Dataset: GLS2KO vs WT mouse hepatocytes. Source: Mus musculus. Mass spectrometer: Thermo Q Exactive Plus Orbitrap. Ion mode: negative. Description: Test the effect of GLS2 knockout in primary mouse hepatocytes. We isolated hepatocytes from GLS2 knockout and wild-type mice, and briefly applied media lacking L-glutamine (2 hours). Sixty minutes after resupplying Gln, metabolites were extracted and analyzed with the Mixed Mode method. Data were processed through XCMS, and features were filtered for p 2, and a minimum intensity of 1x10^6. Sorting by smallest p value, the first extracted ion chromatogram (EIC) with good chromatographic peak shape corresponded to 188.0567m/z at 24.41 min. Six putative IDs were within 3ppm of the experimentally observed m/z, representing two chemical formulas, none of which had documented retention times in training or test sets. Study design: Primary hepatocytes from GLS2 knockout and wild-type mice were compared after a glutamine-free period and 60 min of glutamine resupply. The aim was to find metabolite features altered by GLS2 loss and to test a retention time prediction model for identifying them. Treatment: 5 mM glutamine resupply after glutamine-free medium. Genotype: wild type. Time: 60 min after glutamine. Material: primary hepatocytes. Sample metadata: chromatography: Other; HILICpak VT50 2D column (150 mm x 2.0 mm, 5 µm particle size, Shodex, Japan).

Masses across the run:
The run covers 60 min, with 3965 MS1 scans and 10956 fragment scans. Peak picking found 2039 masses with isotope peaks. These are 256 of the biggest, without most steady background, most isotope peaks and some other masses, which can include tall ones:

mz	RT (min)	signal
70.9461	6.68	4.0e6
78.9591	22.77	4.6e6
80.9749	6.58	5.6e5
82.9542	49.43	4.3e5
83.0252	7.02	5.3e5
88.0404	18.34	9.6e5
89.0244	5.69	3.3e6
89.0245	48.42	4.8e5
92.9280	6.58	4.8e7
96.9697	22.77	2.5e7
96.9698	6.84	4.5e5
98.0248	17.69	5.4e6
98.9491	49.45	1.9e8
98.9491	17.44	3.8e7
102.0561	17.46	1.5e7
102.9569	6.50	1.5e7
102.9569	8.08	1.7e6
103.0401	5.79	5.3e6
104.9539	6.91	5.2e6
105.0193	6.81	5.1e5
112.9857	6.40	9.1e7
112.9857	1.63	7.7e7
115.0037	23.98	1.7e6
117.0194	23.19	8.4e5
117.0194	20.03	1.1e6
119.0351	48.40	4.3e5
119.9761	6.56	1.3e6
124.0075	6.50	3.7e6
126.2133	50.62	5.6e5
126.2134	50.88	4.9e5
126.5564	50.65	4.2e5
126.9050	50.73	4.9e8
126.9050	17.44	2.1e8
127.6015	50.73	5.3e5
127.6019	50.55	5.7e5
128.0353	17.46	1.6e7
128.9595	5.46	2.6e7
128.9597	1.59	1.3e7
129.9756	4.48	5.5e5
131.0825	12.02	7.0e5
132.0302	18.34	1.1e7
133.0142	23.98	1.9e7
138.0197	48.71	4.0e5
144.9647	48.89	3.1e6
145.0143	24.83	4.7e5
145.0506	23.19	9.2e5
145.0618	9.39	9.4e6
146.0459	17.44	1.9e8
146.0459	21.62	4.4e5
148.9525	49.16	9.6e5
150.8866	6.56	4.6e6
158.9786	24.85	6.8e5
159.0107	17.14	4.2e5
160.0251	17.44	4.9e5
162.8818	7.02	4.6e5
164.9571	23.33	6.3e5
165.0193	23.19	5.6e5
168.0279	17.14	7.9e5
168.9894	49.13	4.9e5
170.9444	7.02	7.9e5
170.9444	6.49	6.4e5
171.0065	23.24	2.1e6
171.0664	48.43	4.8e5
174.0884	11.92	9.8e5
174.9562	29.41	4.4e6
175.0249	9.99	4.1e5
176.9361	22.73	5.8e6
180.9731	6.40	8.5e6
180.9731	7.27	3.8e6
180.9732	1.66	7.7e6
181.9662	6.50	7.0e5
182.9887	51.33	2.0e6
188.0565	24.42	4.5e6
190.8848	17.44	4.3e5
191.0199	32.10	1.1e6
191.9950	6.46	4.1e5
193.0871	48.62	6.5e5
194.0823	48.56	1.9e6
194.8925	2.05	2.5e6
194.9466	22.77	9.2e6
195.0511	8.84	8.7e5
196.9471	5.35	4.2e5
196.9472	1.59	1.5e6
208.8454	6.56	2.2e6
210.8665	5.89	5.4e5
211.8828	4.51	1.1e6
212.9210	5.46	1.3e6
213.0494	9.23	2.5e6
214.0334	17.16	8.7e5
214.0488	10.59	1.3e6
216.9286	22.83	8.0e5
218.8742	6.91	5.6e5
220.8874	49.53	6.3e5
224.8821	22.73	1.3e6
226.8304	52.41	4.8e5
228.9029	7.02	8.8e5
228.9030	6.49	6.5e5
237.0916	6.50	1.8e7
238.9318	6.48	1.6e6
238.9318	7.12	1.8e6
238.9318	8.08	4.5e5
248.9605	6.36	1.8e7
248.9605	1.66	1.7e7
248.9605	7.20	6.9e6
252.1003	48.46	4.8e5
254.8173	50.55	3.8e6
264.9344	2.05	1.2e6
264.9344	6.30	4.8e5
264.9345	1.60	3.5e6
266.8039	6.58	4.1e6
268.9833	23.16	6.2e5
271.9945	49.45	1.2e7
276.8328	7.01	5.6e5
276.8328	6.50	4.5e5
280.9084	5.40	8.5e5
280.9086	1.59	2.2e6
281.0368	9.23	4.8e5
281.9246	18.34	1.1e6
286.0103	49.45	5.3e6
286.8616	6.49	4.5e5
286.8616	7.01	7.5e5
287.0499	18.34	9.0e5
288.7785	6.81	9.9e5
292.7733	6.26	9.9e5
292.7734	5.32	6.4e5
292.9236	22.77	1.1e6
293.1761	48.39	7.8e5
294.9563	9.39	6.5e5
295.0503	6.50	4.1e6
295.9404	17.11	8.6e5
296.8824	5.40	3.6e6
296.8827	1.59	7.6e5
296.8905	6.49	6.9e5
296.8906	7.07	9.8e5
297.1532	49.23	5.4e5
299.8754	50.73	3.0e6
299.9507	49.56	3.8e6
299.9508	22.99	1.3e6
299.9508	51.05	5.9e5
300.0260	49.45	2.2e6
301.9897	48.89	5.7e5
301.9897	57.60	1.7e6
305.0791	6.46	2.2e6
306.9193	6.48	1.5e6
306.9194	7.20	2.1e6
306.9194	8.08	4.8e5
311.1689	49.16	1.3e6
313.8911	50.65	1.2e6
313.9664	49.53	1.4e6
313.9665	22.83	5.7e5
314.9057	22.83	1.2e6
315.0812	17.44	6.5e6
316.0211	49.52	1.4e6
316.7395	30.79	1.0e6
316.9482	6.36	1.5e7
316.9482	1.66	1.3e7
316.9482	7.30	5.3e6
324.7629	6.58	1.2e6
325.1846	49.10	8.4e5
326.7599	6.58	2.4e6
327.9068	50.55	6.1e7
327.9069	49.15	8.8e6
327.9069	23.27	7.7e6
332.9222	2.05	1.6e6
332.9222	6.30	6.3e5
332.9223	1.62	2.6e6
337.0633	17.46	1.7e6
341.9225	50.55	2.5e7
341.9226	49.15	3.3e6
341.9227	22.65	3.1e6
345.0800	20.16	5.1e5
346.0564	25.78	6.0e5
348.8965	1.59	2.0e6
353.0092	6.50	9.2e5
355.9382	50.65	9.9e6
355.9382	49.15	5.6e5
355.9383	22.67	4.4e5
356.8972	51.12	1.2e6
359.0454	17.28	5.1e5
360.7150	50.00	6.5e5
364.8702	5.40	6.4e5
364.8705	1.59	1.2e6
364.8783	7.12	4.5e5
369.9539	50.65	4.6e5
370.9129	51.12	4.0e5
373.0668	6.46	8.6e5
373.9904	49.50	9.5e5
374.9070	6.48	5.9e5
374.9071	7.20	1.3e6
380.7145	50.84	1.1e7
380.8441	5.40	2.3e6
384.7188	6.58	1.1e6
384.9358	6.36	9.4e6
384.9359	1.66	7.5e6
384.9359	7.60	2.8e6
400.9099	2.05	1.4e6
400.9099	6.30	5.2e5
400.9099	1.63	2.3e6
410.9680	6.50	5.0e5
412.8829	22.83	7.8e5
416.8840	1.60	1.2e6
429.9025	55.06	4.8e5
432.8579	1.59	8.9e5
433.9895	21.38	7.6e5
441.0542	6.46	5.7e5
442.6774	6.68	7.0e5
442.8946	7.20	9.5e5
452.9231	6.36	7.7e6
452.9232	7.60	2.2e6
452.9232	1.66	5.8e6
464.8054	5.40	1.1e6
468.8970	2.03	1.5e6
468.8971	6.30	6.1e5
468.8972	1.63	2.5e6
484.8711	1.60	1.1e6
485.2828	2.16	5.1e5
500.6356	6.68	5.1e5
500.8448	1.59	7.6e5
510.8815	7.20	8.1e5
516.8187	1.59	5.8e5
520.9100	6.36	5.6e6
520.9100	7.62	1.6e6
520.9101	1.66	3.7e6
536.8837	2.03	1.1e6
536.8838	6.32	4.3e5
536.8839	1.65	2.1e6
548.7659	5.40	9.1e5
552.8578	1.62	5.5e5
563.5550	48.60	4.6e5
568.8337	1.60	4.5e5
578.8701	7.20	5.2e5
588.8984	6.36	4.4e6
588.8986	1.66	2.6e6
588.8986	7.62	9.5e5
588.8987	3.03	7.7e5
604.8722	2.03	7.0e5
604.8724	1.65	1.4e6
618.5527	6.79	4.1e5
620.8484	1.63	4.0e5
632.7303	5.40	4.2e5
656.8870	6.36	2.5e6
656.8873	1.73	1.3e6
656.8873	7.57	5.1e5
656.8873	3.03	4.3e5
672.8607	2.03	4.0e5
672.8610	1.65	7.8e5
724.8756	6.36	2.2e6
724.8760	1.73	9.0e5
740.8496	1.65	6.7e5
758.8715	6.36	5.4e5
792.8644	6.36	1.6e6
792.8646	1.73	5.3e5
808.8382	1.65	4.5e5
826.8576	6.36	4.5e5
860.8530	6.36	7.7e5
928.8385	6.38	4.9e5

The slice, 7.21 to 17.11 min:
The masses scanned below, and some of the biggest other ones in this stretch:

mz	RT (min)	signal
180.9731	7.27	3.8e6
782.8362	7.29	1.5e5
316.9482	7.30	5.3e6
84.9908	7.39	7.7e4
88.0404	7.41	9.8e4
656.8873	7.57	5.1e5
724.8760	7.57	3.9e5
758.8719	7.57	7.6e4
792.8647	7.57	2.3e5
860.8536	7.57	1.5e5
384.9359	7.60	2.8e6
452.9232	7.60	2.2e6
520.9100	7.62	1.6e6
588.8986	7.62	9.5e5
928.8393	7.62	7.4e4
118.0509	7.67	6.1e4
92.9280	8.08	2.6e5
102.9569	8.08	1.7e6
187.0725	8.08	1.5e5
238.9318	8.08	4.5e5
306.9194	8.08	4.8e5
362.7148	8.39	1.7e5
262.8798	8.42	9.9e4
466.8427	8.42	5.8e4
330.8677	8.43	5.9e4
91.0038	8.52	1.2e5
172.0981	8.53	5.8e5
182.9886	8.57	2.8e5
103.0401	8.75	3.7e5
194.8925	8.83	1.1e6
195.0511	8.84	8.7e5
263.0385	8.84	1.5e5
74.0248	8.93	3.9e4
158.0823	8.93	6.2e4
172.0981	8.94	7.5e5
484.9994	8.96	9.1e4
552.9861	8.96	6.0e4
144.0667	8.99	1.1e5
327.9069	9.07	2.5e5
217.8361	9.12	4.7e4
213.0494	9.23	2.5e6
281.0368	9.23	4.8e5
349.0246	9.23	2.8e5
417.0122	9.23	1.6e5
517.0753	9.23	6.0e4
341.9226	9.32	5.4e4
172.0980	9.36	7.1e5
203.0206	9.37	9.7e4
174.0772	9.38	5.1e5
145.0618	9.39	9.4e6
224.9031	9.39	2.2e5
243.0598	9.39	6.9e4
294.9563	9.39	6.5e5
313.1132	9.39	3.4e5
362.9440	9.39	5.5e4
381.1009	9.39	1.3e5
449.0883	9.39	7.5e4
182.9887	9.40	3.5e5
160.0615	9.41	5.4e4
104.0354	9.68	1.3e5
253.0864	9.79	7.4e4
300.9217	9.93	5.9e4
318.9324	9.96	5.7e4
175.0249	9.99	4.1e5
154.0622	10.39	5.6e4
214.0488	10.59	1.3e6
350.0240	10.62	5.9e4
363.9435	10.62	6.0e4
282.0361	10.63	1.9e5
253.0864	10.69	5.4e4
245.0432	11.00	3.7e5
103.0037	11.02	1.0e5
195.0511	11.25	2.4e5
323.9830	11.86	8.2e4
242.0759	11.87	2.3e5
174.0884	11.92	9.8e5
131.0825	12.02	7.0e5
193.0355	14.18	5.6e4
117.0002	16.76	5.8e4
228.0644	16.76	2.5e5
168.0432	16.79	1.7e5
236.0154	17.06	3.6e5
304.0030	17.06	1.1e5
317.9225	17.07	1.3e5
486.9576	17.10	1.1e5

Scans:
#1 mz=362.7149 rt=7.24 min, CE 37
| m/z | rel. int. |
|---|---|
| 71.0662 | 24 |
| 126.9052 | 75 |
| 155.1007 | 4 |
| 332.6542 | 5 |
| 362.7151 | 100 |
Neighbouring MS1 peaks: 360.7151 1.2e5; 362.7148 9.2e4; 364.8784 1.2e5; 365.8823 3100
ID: Likely inorganic or metal-containing ion. (p = 0.65)

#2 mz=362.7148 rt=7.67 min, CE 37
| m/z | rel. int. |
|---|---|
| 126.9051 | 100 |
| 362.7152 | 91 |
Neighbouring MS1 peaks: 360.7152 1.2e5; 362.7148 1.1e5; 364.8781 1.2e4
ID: Likely inorganic or metal-containing ion. (p = 0.65)

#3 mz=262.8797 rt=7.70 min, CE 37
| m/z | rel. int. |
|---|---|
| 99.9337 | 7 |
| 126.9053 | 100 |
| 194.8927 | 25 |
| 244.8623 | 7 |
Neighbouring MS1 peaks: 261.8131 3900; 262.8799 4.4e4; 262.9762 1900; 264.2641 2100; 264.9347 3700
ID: Likely inorganic or metal-containing ion. (p = 0.65)

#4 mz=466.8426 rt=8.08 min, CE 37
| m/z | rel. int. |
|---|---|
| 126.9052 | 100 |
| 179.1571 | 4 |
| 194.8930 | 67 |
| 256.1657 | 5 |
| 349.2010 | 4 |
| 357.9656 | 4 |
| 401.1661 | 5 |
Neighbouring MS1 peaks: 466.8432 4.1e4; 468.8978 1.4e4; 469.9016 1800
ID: Likely inorganic or metal-containing ion. (p = 0.65)

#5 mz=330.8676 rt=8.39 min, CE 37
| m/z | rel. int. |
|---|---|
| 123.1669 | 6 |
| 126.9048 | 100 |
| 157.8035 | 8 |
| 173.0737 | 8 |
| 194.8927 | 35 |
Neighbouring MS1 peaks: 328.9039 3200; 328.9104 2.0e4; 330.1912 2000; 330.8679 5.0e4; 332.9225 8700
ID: Likely inorganic or metal-containing ion. (p = 0.65)

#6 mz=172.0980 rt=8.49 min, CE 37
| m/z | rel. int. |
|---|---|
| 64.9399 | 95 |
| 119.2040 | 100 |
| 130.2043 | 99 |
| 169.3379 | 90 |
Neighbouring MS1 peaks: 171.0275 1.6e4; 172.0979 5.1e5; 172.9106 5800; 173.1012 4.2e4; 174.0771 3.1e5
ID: Ion formula C8H14NO3-; adduct and structure open. This scan alone may not settle the call. Some main peaks are unassigned, so the spectrum may be mixed.

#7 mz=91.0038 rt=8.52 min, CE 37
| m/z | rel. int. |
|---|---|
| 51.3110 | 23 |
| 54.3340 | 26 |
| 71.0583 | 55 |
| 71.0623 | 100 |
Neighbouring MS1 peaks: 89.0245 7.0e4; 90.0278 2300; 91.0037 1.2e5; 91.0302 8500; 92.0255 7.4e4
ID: Tentative composition C2H3O4-. Some main peaks are unassigned, so the spectrum may be mixed.

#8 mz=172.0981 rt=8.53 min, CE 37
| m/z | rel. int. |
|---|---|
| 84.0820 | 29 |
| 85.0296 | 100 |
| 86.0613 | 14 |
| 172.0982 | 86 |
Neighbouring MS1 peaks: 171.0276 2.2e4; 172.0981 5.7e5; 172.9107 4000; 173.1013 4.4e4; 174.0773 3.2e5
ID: Likely formula C8H15NO3 ([M-H]-, ion C8H14NO3-). (p = 0.98).
Peak assignments: 84.0820 = C5H10N- (loss of C3H4O3) | 85.0296 = C4H5O2- (loss of C4H9NO) | 86.0613 = C4H8NO- (loss of C4H6O2) | 172.0982 = precursor
Structure candidates for C8H15NO3 [M-H]-, most likely first: CC(C)(C(=O)O)N1CCOCC1 0.32 | something else 0.68

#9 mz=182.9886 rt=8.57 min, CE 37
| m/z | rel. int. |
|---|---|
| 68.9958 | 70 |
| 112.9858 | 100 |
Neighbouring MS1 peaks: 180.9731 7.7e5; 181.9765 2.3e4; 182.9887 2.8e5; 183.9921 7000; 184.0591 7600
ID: Ion formula C3HF6O2-; adduct and structure open. (p = 0.92).
Peak assignments: 68.9958 = CF3- | 112.9858 = C2F3O2- (loss of CHF3)

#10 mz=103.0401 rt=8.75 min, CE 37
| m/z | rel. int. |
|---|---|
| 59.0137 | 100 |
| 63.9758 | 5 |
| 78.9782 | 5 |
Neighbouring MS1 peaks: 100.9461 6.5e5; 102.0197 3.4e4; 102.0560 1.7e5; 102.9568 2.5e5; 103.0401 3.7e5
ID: Ion formula C4H7O3-; adduct and structure open. (p = 1.00).
Peak assignments: 59.0137 = C2H3O2- (loss of C2H4O)

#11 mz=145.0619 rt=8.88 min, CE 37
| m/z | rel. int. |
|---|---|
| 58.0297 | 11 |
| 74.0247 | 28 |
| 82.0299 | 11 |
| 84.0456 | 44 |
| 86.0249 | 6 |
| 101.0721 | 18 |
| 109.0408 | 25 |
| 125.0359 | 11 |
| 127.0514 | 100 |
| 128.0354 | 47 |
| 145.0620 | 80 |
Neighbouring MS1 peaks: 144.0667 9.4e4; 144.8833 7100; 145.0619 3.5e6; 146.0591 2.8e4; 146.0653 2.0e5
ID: Neutral formula C5H10N2O3 ([M-H]-); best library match Glutamine, SMILES N=C(O)CCC(N)C(=O)O. The spectrum does not separate it from Ala-gly (CC(N)C(=O)NCC(=O)O).
Peak assignments: 58.0297 = C2H4NO- (loss of C3H5NO2) | 74.0247 = C2H4NO2- (loss of C3H5NO) | 84.0456 = C4H6NO- (loss of CH3NO2) | 101.0721 = C4H9N2O- (loss of CO2) | 109.0408 = C5H5N2O- (loss of 2 H2O) | 127.0514 = C5H7N2O2- (loss of H2O) | 128.0354 = C5H6NO3- (loss of NH3) | 145.0620 = precursor

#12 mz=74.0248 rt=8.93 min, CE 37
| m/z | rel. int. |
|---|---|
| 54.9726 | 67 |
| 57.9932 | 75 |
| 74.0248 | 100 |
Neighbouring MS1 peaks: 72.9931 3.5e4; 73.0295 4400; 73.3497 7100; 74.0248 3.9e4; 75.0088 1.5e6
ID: Ion formula C2H4NO2-; adduct and structure open. Possibly formed in the source. (p = 0.98).
Peak assignments: 57.9932 = CNO2- (loss of CH4) | 74.0248 = precursor

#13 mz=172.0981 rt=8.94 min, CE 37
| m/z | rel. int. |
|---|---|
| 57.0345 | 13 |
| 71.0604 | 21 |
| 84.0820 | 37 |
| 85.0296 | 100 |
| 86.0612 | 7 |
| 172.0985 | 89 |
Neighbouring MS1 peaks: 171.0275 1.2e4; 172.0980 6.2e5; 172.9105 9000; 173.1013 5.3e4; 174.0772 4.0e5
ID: Likely formula C8H15NO3 ([M-H]-, ion C8H14NO3-). (p = 0.98).
Peak assignments: 57.0345 = C3H5O- | 84.0820 = C5H10N- (loss of C3H4O3) | 85.0296 = C4H5O2- (loss of C4H9NO) | 86.0612 = C4H8NO- (loss of C4H6O2) | 172.0985 = precursor
Structure candidates for C8H15NO3 [M-H]-, most likely first: CC(C)(C(=O)O)N1CCOCC1 0.33 | something else 0.67

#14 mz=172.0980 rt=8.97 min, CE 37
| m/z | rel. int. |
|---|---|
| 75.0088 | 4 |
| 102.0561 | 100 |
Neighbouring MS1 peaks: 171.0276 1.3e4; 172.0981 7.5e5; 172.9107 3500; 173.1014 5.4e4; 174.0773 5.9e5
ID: Likely formula C8H15NO3 ([M-H]-, ion C8H14NO3-). (p = 0.98). Likely class: Carboxylic acids and derivatives.
Peak assignments: 75.0088 = C2H3O3- (loss of C6H11N) | 102.0561 = C4H8NO2- (loss of C4H6O)

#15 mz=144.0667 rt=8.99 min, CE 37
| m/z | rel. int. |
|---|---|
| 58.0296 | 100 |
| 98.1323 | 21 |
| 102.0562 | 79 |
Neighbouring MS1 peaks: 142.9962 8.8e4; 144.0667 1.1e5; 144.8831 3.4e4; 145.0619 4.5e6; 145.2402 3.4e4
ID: Likely formula C6H11NO3 ([M-H]-, ion C6H10NO3-). (p = 0.98). Likely class: Carboxylic acids and derivatives.
Peak assignments: 58.0296 = C2H4NO- (loss of C4H6O2) | 102.0562 = C4H8NO2- (loss of C2H2O)
Structure candidates for C6H11NO3 [M-H]-, most likely first: 4-acetamidobutanoate, CC(=O)NCCCC(=O)O 0.41 | 2-acetamidobutanoic acid, CCC(NC(C)=O)C(=O)O 0.17 | something else 0.42

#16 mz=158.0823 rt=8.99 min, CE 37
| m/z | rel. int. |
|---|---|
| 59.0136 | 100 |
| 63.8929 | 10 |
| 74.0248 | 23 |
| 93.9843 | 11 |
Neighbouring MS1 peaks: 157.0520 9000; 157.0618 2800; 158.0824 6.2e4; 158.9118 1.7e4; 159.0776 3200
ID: Likely formula C7H13NO3 ([M-H]-, ion C7H12NO3-). (p = 0.90).
Peak assignments: 59.0136 = C2H3O2- (loss of C5H9NO) | 74.0248 = C2H4NO2- (loss of C5H8O)

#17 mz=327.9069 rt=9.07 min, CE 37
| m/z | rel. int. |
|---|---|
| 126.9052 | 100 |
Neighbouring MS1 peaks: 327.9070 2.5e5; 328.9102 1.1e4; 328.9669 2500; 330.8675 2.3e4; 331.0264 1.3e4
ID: Likely inorganic or metal-containing ion. (p = 0.65)

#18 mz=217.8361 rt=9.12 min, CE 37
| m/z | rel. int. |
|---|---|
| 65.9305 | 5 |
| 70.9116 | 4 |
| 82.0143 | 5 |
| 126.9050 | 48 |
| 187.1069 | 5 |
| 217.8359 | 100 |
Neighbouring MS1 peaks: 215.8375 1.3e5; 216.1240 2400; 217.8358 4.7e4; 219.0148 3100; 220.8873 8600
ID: Likely inorganic or metal-containing ion. (p = 0.65)

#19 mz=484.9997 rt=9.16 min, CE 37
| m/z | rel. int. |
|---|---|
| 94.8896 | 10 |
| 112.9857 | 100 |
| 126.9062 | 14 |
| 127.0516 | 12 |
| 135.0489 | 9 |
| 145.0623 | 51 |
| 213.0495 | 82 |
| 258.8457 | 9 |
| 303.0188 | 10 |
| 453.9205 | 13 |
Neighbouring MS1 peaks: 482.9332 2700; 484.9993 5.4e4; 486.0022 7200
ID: No annotation.

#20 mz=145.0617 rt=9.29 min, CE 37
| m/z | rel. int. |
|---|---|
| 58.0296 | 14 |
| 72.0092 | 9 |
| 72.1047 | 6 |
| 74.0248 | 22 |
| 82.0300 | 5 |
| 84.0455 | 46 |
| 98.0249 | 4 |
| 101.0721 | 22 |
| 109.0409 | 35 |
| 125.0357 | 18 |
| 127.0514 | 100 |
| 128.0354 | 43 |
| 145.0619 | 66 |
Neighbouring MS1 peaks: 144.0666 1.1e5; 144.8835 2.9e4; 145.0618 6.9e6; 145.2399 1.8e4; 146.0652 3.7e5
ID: [M-H]-, C5H10N2O3, N=C(O)CCC(N)C(=O)O, Glutamine [level 2] Could also be Ala-gly (CC(N)C(=O)NCC(=O)O). Belongs to Organic acids and derivatives / Carboxylic acids and derivatives.
Peak assignments: 58.0296 = C2H4NO- (loss of C3H5NO2) | 72.0092 = C2H2NO2- (loss of C3H7NO) | 74.0248 = C2H4NO2- (loss of C3H5NO) | 84.0455 = C4H6NO- (loss of CH3NO2) | 98.0249 = C4H4NO2- (loss of CH5NO) | 101.0721 = C4H9N2O- (loss of CO2) | 109.0409 = C5H5N2O- (loss of 2 H2O) | 127.0514 = C5H7N2O2- (loss of H2O) | 128.0354 = C5H6NO3- (loss of NH3) | 145.0619 = precursor

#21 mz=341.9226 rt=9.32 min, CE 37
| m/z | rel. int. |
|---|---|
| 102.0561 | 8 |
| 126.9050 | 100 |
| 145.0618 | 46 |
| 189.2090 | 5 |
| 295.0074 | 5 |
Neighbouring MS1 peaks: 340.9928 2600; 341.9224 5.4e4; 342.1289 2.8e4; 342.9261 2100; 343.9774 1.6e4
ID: No annotation.

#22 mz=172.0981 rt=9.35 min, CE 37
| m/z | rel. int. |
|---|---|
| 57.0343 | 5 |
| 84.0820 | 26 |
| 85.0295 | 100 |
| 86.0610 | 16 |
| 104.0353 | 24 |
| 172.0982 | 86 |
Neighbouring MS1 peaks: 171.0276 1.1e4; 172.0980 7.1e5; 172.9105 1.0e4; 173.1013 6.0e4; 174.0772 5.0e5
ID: Likely formula C8H15NO3 ([M-H]-, ion C8H14NO3-). (p = 0.98).
Peak assignments: 57.0343 = C3H5O- | 84.0820 = C5H10N- (loss of C3H4O3) | 85.0295 = C4H5O2- (loss of C4H9NO) | 86.0610 = C4H8NO- (loss of C4H6O2) | 104.0353 = C3H6NO3- (loss of C5H8) | 172.0982 = precursor
Structure candidates for C8H15NO3 [M-H]-, most likely first: CC(C)(C(=O)O)N1CCOCC1 0.32 | something else 0.68

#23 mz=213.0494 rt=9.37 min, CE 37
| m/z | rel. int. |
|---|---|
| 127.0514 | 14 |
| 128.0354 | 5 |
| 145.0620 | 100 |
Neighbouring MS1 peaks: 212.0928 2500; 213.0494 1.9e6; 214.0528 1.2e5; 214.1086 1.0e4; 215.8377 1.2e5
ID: Likely formula C5H10N2O3 ([M-H+HCOONa]-, ion C6H10N2NaO5-). (p = 0.90). Likely class: Carboxylic acids and derivatives. Another ion of the same compound would help confirm this.
Peak assignments: 127.0514 = C5H7N2O2- (loss of CH3NaO3) | 128.0354 = C5H6NO3- (loss of CH4NNaO2) | 145.0620 = C5H9N2O3- (loss of CHNaO2)

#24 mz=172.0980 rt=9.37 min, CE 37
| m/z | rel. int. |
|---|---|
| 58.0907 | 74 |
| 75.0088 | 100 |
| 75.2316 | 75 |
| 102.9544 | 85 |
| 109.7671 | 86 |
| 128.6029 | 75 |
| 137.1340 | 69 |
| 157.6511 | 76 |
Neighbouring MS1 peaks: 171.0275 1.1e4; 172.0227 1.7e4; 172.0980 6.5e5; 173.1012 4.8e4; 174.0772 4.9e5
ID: Ion formula C8H14NO3-; adduct and structure open. Some main peaks are unassigned, so the spectrum may be mixed.

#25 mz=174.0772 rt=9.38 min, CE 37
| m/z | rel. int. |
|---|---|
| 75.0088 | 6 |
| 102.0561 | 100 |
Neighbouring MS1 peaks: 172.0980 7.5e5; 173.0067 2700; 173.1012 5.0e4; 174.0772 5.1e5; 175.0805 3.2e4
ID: Likely formula C7H13NO4 ([M-H]-, ion C7H12NO4-). (p = 0.98). Likely class: Carboxylic acids and derivatives.
Peak assignments: 75.0088 = C2H3O3- (loss of C5H9NO) | 102.0561 = C4H8NO2- (loss of C3H4O2)

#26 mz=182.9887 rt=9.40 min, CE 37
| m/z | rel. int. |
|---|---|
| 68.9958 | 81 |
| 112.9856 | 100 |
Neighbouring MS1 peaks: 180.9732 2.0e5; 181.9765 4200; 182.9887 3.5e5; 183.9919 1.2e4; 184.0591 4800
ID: Ion formula C3HF6O2-; adduct and structure open. (p = 0.99). Likely class: Organooxygen compounds.
Peak assignments: 68.9958 = CF3- | 112.9856 = C2F3O2- (loss of CHF3)

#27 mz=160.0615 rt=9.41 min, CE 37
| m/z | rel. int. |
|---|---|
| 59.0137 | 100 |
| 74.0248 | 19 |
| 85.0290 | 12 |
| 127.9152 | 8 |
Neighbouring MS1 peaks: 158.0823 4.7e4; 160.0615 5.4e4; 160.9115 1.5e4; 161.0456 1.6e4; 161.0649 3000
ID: Ion formula C6H10NO4-; adduct and structure open. (p = 1.00).
Peak assignments: 59.0137 = C2H3O2- | 74.0248 = C2H4NO2- (loss of C4H6O2) | 85.0290 = C4H5O2- (loss of C2H5NO2)

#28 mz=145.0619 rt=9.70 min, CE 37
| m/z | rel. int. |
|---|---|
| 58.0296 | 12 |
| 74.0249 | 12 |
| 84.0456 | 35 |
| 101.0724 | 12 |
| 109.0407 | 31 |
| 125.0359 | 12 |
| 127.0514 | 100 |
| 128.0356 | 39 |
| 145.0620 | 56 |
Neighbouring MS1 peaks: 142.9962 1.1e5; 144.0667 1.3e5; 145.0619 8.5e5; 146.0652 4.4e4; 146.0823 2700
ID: Glutamine, C5H10N2O3, [M-H]-, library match (level 2). SMILES N=C(O)CCC(N)C(=O)O Could also be Ala-gly (CC(N)C(=O)NCC(=O)O). Class: Organic acids and derivatives > Carboxylic acids and derivatives.
Peak assignments: 58.0296 = C2H4NO- (loss of C3H5NO2) | 74.0249 = C2H4NO2- (loss of C3H5NO) | 84.0456 = C4H6NO- (loss of CH3NO2) | 101.0724 = C4H9N2O- (loss of CO2) | 109.0407 = C5H5N2O- (loss of 2 H2O) | 127.0514 = C5H7N2O2- (loss of H2O) | 128.0356 = C5H6NO3- (loss of NH3) | 145.0620 = precursor

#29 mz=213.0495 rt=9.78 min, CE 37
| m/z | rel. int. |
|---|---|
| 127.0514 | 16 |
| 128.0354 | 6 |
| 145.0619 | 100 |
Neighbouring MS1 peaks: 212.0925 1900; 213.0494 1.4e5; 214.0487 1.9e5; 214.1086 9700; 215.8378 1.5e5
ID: Likely formula C5H10N2O3 ([M-H+HCOONa]-, ion C6H10N2NaO5-). (p = 0.88). Likely class: Carboxylic acids and derivatives. Another ion of the same compound would help confirm this.
Peak assignments: 127.0514 = C5H7N2O2- (loss of CH3NaO3) | 128.0354 = C5H6NO3- (loss of CH4NNaO2) | 145.0619 = C5H9N2O3- (loss of CHNaO2)

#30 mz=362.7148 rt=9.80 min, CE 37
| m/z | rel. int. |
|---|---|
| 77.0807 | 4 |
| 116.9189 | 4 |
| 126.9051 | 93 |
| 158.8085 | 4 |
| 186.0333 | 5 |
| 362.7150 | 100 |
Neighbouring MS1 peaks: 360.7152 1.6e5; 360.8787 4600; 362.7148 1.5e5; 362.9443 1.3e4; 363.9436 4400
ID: Likely inorganic or metal-containing ion. (p = 0.65)

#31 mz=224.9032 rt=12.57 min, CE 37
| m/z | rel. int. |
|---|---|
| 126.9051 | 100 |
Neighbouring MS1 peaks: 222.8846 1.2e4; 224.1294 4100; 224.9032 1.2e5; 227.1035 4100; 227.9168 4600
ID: Likely inorganic or metal-containing ion. (p = 0.65)

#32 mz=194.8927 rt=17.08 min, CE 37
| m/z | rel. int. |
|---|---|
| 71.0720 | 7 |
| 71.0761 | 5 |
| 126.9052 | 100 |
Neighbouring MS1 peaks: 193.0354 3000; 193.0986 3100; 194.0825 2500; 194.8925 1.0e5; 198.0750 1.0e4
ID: Likely inorganic or metal-containing ion. (p = 0.65)

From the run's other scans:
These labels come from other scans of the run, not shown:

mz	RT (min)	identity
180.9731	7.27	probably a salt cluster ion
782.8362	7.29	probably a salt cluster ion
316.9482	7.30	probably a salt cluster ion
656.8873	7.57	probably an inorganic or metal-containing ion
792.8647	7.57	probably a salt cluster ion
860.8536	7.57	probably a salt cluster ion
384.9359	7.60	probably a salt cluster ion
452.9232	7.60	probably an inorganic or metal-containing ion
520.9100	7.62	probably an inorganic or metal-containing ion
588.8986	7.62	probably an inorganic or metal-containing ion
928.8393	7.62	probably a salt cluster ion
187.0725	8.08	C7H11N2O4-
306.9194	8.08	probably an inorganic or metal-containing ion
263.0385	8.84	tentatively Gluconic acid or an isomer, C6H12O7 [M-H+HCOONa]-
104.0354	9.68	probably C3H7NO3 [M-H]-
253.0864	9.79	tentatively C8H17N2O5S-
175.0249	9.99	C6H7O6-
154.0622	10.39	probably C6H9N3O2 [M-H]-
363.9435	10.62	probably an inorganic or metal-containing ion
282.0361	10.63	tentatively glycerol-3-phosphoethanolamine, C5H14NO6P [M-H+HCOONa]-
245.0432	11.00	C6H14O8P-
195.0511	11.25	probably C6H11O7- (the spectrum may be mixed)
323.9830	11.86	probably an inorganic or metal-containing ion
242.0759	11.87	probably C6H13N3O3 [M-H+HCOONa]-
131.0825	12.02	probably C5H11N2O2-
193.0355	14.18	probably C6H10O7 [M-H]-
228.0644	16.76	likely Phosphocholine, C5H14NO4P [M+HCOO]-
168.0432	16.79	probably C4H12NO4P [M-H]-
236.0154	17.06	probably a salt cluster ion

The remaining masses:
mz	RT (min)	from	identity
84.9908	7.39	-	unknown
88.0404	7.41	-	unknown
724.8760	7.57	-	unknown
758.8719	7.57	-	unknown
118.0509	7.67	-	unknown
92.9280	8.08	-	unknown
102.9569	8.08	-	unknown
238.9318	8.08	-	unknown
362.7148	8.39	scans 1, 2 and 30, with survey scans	probably an isotope peak of 360.7151
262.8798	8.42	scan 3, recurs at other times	probably an inorganic or metal-containing ion (perhaps background, or a peak's tail)
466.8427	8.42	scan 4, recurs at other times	probably an inorganic or metal-containing ion (perhaps background, or a peak's tail)
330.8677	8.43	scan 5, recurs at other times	probably an inorganic or metal-containing ion (perhaps background, or a peak's tail)
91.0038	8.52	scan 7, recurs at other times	tentatively C2H3O4- (the spectrum may be mixed) (perhaps background, or a peak's tail)
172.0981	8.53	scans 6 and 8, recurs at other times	probably C8H15NO3 [M-H]- (perhaps background, or a peak's tail)
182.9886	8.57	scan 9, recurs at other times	C3HF6O2- (perhaps background, or a peak's tail)
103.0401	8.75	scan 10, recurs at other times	C4H7O3- (perhaps background, or a peak's tail)
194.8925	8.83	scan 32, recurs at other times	probably an inorganic or metal-containing ion (perhaps background, or a peak's tail)
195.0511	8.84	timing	probably [M-H]- of the molecule that gives 263.0385 (tentatively Gluconic acid or an isomer)
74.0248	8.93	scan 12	probably C2H4NO2-
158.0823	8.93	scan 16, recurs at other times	probably C7H13NO3 [M-H]- (perhaps background, or a peak's tail)
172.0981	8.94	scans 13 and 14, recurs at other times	probably C8H15NO3 [M-H]- (perhaps background, or a peak's tail)
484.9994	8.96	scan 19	unknown
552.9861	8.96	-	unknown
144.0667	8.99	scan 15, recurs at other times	probably C6H11NO3 [M-H]- (perhaps background, or a peak's tail)
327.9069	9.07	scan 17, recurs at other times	probably an inorganic or metal-containing ion (perhaps background, or a peak's tail)
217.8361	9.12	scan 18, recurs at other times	probably an inorganic or metal-containing ion (perhaps background, or a peak's tail)
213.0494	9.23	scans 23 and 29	probably C5H10N2O3 [M-H+HCOONa]-
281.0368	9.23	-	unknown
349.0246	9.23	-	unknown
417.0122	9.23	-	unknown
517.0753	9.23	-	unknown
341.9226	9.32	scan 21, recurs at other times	unknown (perhaps background, or a peak's tail)
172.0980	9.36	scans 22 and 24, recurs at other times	probably C8H15NO3 [M-H]- (perhaps background, or a peak's tail)
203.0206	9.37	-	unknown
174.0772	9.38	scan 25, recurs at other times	probably C7H13NO4 [M-H]- (perhaps background, or a peak's tail)
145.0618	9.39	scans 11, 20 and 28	putatively Glutamine or an isomer, C5H10N2O3 [M-H]-
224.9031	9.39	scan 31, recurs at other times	probably an inorganic or metal-containing ion (perhaps background, or a peak's tail)
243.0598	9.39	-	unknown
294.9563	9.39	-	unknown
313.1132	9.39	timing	probably [2M+Na-2H]- of the molecule that gives 145.0618 (putatively Glutamine or an isomer)
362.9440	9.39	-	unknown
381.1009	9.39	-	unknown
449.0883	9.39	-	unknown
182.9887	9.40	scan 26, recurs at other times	C3HF6O2- (perhaps background, or a peak's tail)
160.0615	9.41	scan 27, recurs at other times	C6H10NO4- (perhaps background, or a peak's tail)
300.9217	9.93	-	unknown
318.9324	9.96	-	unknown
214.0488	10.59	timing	probably [M-H]- of the molecule that gives 282.0361 (tentatively glycerol-3-phosphoethanolamine)
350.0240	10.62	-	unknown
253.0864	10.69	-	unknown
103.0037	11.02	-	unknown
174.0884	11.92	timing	probably [M-H]- of the molecule that gives 242.0759 (C6H13N3O3)
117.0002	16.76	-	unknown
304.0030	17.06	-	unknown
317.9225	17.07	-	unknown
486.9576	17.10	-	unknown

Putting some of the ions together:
- At 8.84 min, 2 masses probably come from one molecule, tentatively Gluconic acid or an isomer (C6H12O7): 263.0385 [M-H+HCOONa]- and 195.0511 [M-H]-.
- At 9.39 min, 2 masses probably come from one molecule, putatively Glutamine or an isomer (C5H10N2O3): 145.0618 [M-H]- and 313.1132 [2M+Na-2H]-.
- At 10.63 min, 2 masses probably come from one molecule, tentatively glycerol-3-phosphoethanolamine (C5H14NO6P): 282.0361 [M-H+HCOONa]- and 214.0488 [M-H]-.
- At 11.87 min, 2 masses probably come from one molecule, C6H13N3O3: 242.0759 [M-H+HCOONa]- and 174.0884 [M-H]-.